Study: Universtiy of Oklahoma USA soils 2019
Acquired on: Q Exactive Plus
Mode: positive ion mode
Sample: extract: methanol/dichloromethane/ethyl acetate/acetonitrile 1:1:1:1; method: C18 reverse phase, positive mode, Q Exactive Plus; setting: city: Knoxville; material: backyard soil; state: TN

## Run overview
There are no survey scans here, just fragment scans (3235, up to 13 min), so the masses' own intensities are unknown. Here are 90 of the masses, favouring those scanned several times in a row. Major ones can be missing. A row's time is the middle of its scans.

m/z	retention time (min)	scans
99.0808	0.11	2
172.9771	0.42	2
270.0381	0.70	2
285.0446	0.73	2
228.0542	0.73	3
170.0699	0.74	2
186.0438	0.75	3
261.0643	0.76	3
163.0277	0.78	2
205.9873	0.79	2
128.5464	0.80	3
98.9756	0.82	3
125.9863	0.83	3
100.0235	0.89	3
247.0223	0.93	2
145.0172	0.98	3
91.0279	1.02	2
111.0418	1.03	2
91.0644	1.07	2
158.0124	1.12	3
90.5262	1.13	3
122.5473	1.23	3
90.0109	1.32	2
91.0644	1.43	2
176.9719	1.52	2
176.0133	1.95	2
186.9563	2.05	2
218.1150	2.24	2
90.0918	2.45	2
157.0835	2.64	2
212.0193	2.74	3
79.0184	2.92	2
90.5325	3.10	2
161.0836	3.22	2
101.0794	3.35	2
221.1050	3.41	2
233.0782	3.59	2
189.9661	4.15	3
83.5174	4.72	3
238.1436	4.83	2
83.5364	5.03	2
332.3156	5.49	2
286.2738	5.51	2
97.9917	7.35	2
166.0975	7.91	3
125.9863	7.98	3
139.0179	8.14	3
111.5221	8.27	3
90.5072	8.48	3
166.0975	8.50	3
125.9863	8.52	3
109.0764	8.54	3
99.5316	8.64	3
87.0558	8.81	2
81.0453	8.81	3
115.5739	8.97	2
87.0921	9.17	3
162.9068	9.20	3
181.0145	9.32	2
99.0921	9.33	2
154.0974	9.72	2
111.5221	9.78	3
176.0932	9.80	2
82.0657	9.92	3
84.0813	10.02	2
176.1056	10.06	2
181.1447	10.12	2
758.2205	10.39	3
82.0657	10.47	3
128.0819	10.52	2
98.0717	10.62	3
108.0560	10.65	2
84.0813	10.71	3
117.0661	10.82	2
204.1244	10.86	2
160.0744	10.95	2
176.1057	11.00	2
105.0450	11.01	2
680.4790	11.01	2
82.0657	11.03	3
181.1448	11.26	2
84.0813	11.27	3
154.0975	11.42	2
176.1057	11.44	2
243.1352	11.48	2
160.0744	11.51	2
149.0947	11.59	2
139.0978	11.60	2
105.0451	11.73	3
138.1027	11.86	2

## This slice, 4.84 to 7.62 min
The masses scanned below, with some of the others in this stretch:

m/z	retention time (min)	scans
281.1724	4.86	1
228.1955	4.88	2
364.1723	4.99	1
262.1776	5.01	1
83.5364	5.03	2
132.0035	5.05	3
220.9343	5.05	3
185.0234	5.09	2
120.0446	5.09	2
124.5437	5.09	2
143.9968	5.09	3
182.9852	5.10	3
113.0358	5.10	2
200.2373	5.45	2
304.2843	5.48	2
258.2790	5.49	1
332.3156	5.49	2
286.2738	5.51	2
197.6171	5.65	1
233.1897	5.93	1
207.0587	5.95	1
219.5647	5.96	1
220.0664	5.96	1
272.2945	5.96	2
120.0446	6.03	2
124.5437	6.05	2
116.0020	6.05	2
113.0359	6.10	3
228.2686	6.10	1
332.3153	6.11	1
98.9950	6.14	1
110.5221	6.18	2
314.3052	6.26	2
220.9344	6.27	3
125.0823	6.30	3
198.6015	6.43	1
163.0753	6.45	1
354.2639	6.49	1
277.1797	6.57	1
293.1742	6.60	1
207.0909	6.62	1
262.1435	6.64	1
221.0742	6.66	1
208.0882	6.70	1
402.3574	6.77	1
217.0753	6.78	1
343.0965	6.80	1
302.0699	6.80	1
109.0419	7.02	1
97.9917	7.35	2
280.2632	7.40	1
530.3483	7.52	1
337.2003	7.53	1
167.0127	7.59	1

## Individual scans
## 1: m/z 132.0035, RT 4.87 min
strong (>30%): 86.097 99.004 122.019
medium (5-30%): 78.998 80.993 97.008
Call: Probably not a sample metabolite as such: magnesium adduct ion, MgC4H5O2Na+. Estimated probability 0.94.

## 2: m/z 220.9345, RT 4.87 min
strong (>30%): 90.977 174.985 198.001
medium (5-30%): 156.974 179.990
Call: Reads as inorganic or metal-containing ion. Estimated probability 0.80.

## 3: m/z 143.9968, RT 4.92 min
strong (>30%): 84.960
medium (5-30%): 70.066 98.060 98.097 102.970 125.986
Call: Reads as inorganic or metal-containing ion. Estimated probability 0.80.

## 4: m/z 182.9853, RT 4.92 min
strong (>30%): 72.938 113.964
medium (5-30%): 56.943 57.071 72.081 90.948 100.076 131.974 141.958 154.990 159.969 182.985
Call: Reads as inorganic or metal-containing ion. Estimated probability 0.80.

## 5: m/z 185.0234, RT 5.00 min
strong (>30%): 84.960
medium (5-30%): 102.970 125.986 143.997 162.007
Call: Probably not a sample metabolite as such: calcium adduct ion, CaC5H9N2O3+. Estimated probability 0.93.

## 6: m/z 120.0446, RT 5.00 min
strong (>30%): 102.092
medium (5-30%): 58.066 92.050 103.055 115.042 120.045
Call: Losses from the precursor: CO to 92.050. Fragments with one fitting formula: 92.050 C6H6N+, 58.066 C3H8N+. No formula scored well. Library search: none.

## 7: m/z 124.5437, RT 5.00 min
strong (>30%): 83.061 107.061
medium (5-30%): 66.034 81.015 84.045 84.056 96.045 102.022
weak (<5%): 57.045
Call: No formula scored well. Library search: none.

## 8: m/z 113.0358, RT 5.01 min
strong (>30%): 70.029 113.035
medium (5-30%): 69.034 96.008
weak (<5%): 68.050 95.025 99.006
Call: Tentatively Uracil, O=c1cc[nH]c(=O)[nH]1 (C4H4N2O2, [M+H]+). Estimated probability 0.52.
Chance of each structure for C4H4N2O2 [M+H]+: Uracil, O=c1cc[nH]c(=O)[nH]1 (52%); other (48%)
Fragment ions: 70.029 C3H4NO+ loss of HNCO; 95.025 C4H3N2O+ loss of H2O; 96.008 C4H2NO2+ loss of NH3; 113.035 precursor

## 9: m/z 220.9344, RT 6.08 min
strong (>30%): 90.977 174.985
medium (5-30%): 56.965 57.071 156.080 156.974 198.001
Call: Reads as inorganic or metal-containing ion. Estimated probability 0.80.

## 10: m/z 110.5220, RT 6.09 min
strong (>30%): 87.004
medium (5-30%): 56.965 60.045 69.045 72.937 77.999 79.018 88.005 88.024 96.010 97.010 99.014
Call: No formula scored well. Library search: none.

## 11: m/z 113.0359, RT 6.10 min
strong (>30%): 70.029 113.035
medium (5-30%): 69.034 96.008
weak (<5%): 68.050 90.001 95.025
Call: Tentatively Uracil, O=c1cc[nH]c(=O)[nH]1 (C4H4N2O2, [M+H]+). Estimated probability 0.52.
Chance of each structure for C4H4N2O2 [M+H]+: Uracil, O=c1cc[nH]c(=O)[nH]1 (52%); other (48%)
Fragment ions: 70.029 C3H4NO+ loss of HNCO; 95.025 C4H3N2O+ loss of H2O; 96.008 C4H2NO2+ loss of NH3; 113.035 precursor

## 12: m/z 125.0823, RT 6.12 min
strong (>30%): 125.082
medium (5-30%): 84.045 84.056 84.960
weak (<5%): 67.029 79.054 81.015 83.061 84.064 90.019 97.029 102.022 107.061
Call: Fragments with one fitting formula: 84.045 C4H6NO+, 83.061 C4H7N2+, 79.054 C6H7+, 67.029 C3H3N2+. No formula scored well. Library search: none.

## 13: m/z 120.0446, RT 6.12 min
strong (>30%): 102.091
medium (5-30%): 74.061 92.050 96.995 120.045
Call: Ion formula probably C7H6NO+. The call may need more than this one scan.

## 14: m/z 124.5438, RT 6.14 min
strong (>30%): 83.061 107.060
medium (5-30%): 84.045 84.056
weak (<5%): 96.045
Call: No formula scored well. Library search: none.

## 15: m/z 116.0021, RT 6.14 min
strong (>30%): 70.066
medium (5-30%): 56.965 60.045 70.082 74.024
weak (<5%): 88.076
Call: No formula scored well. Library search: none.

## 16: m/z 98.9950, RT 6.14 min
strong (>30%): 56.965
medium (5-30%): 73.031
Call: Reads as inorganic or metal-containing ion. Estimated probability 0.80.

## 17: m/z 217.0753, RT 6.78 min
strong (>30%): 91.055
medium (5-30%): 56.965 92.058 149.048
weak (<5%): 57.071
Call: Fragments with one fitting formula: 91.055 C7H7+. Tentative formulas, best first: C15H9N2+, score 0.12. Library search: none.

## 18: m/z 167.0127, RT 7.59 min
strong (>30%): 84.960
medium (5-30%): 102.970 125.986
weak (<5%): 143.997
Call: Probably not a sample metabolite as such: calcium adduct ion, CaC5H7N2O2+. Estimated probability 0.89.

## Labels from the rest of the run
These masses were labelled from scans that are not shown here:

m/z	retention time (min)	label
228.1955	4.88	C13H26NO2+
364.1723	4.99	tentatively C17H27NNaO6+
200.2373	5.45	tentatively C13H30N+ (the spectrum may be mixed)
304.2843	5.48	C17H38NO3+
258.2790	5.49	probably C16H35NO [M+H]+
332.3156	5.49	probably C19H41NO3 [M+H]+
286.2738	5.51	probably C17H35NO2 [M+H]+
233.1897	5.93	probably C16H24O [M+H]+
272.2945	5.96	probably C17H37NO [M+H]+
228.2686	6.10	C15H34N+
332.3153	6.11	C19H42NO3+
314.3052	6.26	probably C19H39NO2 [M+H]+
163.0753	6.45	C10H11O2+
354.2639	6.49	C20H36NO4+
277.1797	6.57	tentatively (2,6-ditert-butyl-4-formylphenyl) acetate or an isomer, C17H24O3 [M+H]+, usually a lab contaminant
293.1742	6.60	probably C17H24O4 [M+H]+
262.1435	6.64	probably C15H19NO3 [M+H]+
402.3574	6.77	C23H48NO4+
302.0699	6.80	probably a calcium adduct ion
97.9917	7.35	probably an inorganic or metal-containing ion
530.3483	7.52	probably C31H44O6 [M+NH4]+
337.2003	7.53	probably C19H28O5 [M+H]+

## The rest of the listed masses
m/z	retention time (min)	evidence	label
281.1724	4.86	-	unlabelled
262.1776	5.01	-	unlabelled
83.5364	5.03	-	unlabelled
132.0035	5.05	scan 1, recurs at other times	probably a magnesium adduct ion (perhaps background, or a peak's tail)
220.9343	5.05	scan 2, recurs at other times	probably an inorganic or metal-containing ion (perhaps background, or a peak's tail)
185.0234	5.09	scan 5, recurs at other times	probably a calcium adduct ion (perhaps background, or a peak's tail)
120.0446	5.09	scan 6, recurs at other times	unlabelled (perhaps background, or a peak's tail)
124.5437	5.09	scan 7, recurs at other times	unlabelled (perhaps background, or a peak's tail)
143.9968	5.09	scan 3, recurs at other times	probably an inorganic or metal-containing ion (perhaps background, or a peak's tail)
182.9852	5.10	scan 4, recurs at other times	probably an inorganic or metal-containing ion (perhaps background, or a peak's tail)
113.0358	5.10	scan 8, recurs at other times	tentatively Uracil, C4H4N2O2 [M+H]+ (perhaps background, or a peak's tail)
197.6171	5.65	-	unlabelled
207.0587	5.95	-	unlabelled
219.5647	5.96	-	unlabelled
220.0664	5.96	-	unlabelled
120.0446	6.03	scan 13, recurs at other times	tentatively C7H6NO+ (perhaps background, or a peak's tail)
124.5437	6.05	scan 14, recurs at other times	unlabelled (perhaps background, or a peak's tail)
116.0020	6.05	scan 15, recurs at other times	unlabelled (perhaps background, or a peak's tail)
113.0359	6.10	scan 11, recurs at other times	tentatively Uracil, C4H4N2O2 [M+H]+ (perhaps background, or a peak's tail)
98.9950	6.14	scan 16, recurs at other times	probably an inorganic or metal-containing ion (perhaps background, or a peak's tail)
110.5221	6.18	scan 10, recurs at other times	unlabelled (perhaps background, or a peak's tail)
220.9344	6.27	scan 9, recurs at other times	probably an inorganic or metal-containing ion (perhaps background, or a peak's tail)
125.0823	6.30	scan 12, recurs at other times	unlabelled (perhaps background, or a peak's tail)
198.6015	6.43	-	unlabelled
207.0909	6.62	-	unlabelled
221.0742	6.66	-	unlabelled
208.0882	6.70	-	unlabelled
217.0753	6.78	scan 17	unlabelled
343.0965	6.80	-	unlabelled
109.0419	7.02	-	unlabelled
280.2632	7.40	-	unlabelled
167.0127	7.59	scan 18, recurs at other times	probably a calcium adduct ion (perhaps background, or a peak's tail)